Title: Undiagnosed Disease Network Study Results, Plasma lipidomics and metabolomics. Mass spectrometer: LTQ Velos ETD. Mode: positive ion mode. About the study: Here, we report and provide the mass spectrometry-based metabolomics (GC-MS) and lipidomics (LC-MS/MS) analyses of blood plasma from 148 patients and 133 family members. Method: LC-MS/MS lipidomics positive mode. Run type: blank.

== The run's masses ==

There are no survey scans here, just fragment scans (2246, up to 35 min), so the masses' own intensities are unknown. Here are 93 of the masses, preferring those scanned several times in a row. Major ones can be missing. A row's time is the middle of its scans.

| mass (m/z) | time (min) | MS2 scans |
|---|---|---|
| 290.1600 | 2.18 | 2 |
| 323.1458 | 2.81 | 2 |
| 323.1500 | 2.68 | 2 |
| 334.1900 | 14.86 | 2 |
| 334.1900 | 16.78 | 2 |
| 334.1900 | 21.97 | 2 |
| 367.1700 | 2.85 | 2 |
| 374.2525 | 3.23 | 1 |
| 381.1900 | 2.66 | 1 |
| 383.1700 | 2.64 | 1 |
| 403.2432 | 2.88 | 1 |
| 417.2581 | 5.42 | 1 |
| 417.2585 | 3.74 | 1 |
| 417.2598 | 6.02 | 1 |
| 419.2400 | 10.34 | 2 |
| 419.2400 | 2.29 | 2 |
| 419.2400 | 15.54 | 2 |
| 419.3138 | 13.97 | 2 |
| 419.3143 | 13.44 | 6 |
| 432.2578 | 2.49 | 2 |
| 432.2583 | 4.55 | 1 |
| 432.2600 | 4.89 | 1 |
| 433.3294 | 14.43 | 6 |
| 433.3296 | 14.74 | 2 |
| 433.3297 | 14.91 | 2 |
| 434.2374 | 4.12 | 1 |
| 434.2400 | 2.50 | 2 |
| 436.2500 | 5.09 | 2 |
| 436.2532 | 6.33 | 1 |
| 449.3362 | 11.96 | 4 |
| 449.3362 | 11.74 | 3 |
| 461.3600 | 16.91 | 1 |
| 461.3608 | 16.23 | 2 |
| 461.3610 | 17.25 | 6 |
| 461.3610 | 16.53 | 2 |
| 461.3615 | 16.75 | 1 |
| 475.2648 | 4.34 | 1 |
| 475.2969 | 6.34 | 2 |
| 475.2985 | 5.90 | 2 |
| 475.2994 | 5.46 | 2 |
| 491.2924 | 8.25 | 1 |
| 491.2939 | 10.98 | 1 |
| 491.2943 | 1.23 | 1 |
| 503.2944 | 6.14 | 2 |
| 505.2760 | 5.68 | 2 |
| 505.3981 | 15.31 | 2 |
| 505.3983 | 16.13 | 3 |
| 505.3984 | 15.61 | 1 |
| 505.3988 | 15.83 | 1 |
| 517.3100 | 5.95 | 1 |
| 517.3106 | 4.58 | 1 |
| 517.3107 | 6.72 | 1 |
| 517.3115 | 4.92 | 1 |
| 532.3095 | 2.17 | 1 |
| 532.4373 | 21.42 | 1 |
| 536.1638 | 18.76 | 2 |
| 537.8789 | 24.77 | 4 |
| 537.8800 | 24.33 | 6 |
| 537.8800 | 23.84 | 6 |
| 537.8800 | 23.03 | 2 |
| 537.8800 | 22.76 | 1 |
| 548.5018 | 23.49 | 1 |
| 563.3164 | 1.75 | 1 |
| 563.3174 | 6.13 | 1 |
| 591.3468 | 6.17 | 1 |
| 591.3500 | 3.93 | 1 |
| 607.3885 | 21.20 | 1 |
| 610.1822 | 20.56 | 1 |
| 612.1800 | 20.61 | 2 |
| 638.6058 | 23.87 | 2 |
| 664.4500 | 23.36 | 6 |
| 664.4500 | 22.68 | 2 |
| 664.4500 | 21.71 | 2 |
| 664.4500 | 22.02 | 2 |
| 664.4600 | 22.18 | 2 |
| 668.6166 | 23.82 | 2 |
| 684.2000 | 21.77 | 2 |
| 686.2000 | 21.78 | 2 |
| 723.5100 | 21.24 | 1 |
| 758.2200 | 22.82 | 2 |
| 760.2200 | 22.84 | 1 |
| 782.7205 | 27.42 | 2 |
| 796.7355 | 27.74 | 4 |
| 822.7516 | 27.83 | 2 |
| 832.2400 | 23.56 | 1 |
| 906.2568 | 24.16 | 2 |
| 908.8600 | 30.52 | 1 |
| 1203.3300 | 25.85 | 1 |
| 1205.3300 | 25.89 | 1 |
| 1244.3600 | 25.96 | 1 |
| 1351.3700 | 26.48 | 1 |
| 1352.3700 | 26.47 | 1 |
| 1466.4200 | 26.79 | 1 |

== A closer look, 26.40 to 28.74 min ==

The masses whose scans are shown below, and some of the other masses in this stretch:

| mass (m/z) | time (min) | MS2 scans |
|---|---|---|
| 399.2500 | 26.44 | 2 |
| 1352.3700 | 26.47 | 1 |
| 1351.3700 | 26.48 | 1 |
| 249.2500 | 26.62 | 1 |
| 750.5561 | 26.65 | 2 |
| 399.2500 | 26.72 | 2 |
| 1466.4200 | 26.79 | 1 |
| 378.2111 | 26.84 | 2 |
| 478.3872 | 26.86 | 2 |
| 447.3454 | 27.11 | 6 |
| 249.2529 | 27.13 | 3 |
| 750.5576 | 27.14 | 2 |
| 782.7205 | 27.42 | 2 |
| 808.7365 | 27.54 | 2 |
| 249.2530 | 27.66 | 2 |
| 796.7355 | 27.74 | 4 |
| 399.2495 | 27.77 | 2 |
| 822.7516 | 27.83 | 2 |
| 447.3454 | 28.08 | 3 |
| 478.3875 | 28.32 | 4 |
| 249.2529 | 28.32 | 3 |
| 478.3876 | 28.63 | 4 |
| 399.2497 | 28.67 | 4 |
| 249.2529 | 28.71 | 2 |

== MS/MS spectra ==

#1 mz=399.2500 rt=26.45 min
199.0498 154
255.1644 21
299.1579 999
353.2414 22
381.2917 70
Ion formula C18H40O7P+; adduct and structure open. A better scan would help confirm this. Some main peaks are unassigned, so the spectrum may be mixed.

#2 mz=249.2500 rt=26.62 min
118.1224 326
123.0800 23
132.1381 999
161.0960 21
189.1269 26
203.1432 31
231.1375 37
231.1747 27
No formula scored well. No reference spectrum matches.

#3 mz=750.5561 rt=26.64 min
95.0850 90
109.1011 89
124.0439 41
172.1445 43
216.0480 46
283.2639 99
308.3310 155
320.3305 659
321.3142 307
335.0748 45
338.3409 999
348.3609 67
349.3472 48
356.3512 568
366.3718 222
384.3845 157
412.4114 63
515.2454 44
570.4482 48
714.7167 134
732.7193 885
Small ions: 109.1011 C8H13+, 95.0850 C7H11+. No formula scored well. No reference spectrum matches.

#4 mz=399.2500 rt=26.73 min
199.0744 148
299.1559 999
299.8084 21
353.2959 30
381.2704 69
Tentative composition C18H40O7P+. Some main peaks are unassigned, so the spectrum may be mixed.

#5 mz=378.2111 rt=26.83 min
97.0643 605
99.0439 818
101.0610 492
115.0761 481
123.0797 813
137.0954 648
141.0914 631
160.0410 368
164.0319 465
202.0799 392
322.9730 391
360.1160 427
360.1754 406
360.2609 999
Tentative composition C17H32NO8+. This spectrum alone may not be enough to confirm it. Confidence 0.63.
Annotated peaks: 360.1754 C17H28O8+•; 141.0914 C8H13O2+; 137.0954 C9H13O+; 123.0797 C8H11O+; 115.0761 C6H11O2+; 99.0439 C5H7O2+; 97.0643 C6H9O+

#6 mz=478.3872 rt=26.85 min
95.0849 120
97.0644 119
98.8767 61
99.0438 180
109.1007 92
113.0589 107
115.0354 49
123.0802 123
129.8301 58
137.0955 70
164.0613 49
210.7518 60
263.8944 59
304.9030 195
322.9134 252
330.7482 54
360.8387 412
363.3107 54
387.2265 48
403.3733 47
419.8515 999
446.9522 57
Tentative composition C29H52NO4+. A better scan would help confirm this.

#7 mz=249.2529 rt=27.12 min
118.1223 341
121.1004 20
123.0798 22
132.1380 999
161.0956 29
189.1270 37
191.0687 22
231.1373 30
Small ions: 132.1380 C7H18NO+, 118.1223 C6H16NO+. No formula scored well. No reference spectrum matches.

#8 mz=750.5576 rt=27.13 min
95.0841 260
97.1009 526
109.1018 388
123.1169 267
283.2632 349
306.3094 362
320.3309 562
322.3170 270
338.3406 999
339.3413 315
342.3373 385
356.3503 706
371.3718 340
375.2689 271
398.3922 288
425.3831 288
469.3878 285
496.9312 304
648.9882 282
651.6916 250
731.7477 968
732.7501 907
Small ions: 123.1169 C9H15+, 109.1018 C8H13+, 97.1009 C7H13+. No formula scored well. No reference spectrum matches.

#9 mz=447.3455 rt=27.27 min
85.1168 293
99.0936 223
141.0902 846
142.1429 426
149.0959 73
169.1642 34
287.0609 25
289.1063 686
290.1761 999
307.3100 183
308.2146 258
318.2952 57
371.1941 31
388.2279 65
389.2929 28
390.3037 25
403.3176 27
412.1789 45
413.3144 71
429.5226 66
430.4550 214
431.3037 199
Tentative composition C28H47O4+. Some main peaks are unassigned, so the spectrum may be mixed.

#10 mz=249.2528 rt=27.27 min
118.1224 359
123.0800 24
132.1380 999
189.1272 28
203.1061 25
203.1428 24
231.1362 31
Small ions: 132.1380 C7H18NO+, 118.1224 C6H16NO+. No formula scored well. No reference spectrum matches.

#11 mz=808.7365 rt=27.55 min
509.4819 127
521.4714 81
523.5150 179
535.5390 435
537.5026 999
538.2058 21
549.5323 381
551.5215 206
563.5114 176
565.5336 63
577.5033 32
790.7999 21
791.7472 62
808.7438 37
Tentative composition C50H98NO6+. A better scan would help confirm this. Some main peaks are unassigned, so the spectrum may be mixed.

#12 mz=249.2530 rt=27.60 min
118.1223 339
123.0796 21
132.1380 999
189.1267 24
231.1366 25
Small ions: 132.1380 C7H18NO+, 118.1223 C6H16NO+. No formula scored well. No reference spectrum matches.

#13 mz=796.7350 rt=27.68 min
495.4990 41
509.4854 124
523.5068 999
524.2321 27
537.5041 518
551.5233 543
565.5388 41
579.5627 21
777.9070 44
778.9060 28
Tentative composition C49H98NO6+. Confidence 0.81.
Annotated peaks: 523.5068 C34H67O3+

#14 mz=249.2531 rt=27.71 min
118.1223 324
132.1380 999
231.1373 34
Small ions: 132.1380 C7H18NO+, 118.1223 C6H16NO+. No formula scored well. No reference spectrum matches.

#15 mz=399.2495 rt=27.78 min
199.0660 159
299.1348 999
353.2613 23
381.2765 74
Ion formula C18H40O7P+; adduct and structure open. A better scan would help confirm this. Some main peaks are unassigned, so the spectrum may be mixed.

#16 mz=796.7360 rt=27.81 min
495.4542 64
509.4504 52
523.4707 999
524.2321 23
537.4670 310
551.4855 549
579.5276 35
Likely formula C49H94O6 ([M+NH4]+, ion C49H98NO6+). A better scan would help confirm this. Confidence 0.72.
Annotated peaks: 523.4707 C33H63O4+

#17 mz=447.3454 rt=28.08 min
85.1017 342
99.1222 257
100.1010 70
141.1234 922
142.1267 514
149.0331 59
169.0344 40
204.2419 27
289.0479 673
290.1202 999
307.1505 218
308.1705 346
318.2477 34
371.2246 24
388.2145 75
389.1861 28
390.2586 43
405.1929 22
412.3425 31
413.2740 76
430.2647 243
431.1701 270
Tentative composition C28H47O4+. Some main peaks are unassigned, so the spectrum may be mixed.

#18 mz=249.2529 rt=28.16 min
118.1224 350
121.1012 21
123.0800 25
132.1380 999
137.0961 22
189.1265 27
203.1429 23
Small ions: 132.1380 C7H18NO+, 118.1224 C6H16NO+. No formula scored well. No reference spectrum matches.

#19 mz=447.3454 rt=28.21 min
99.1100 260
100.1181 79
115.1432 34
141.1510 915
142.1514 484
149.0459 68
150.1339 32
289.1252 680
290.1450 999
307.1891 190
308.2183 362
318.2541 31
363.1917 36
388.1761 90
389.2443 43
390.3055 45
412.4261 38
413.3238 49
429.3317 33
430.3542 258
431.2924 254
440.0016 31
Tentative composition C28H47O4+. A better scan would help confirm this. Some main peaks are unassigned, so the spectrum may be mixed.

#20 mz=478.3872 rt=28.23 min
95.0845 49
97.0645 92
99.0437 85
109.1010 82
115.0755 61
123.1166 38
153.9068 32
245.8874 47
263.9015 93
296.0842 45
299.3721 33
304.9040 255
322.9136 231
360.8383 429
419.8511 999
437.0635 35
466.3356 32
Tentative composition C29H52NO4+. A better scan would help confirm this. Some main peaks are unassigned, so the spectrum may be mixed.

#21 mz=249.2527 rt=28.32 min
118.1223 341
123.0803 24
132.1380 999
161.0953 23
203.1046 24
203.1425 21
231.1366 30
Small ions: 132.1380 C7H18NO+, 118.1223 C6H16NO+. No formula scored well. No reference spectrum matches.

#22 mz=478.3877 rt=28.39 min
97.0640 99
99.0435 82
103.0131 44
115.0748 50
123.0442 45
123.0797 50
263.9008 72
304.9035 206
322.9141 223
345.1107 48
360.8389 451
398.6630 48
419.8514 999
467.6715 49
Tentative composition C29H52NO4+. A better scan would help confirm this. Some main peaks are unassigned, so the spectrum may be mixed.

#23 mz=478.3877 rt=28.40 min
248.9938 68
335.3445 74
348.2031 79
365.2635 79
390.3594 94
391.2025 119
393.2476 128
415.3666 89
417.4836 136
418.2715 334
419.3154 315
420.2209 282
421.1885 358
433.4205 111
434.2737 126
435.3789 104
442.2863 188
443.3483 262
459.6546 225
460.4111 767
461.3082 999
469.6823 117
Tentative composition C29H52NO4+. A better scan would help confirm this.

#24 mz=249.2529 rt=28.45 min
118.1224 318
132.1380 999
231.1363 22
Small ions: 132.1380 C7H18NO+, 118.1224 C6H16NO+. No formula scored well. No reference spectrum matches.

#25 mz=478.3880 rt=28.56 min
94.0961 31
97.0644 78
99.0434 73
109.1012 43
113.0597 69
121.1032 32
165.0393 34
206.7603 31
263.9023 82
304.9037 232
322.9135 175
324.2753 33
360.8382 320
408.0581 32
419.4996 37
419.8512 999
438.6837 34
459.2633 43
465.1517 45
Tentative composition C29H52NO4+. A better scan would help confirm this. Some main peaks are unassigned, so the spectrum may be mixed.

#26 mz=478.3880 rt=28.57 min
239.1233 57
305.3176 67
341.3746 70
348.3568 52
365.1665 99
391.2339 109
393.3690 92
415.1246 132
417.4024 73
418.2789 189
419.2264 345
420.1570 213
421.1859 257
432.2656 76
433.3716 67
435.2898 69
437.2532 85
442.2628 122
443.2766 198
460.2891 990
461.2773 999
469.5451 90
Tentative composition C29H52NO4+.

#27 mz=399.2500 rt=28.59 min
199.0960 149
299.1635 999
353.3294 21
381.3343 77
Likely Tri(butoxyethyl)phosphate, CCCCOCCOP(=O)(OCCOCCCC)OCCOCCCC (C18H39O7P, [M+H]+). Confidence 0.74. Class: Organic phosphoric acids and derivatives. A better scan would help confirm this.
Ranked candidates for C18H39O7P [M+H]+: Tri(butoxyethyl)phosphate, CCCCOCCOP(=O)(OCCOCCCC)OCCOCCCC 74%; not listed 26%
Annotated peaks: 299.1635 C12H28O6P+ (piece *OP(=O)(OCCOCCCC)OCCOCCCC); 199.0960 C10H15O4+

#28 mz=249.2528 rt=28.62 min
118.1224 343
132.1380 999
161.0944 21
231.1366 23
Small ions: 132.1380 C7H18NO+, 118.1224 C6H16NO+. No formula scored well. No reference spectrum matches.

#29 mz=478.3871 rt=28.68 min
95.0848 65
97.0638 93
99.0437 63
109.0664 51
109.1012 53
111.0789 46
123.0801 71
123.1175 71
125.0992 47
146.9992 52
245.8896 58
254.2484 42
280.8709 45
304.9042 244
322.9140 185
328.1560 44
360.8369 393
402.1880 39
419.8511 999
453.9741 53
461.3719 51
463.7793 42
Tentative composition C29H52NO4+. A better scan would help confirm this.

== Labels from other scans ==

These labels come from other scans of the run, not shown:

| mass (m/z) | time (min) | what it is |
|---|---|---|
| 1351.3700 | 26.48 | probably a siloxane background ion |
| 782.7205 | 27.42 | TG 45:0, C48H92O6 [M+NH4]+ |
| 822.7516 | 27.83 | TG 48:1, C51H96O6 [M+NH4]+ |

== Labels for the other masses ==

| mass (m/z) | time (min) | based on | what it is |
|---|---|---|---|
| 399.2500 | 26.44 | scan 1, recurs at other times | probably C18H40O7P+ (the spectrum may be mixed) (perhaps background, or a peak's tail) |
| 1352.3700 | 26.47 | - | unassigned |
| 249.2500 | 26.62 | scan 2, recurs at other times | unassigned (perhaps background, or a peak's tail) |
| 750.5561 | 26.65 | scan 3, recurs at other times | unassigned (perhaps background, or a peak's tail) |
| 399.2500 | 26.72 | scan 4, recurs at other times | tentatively C18H40O7P+ (the spectrum may be mixed) (perhaps background, or a peak's tail) |
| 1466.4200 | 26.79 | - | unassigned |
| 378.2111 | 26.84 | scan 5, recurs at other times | tentatively C17H32NO8+ (perhaps background, or a peak's tail) |
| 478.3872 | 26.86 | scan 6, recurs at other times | tentatively C29H52NO4+ (perhaps background, or a peak's tail) |
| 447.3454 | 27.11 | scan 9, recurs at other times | tentatively C28H47O4+ (the spectrum may be mixed) (perhaps background, or a peak's tail) |
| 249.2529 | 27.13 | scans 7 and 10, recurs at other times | unassigned (perhaps background, or a peak's tail) |
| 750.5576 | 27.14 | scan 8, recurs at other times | unassigned (perhaps background, or a peak's tail) |
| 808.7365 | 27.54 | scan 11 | tentatively C50H98NO6+ (the spectrum may be mixed) |
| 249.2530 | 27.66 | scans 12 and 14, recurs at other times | unassigned (perhaps background, or a peak's tail) |
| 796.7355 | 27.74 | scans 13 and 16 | probably C49H94O6 [M+NH4]+ |
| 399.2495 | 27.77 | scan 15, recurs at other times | probably C18H40O7P+ (the spectrum may be mixed) (perhaps background, or a peak's tail) |
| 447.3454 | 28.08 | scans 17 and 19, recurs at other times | tentatively C28H47O4+ (the spectrum may be mixed) (perhaps background, or a peak's tail) |
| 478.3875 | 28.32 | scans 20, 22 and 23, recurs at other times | tentatively C29H52NO4+ (the spectrum may be mixed) (perhaps background, or a peak's tail) |
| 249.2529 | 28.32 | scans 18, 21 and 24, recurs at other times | unassigned (perhaps background, or a peak's tail) |
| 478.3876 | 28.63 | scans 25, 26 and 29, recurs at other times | tentatively C29H52NO4+ (the spectrum may be mixed) (perhaps background, or a peak's tail) |
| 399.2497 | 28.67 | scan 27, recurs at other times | likely Tri(butoxyethyl)phosphate, C18H39O7P [M+H]+, usually a lab contaminant (perhaps background, or a peak's tail) |
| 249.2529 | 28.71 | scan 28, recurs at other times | unassigned (perhaps background, or a peak's tail) |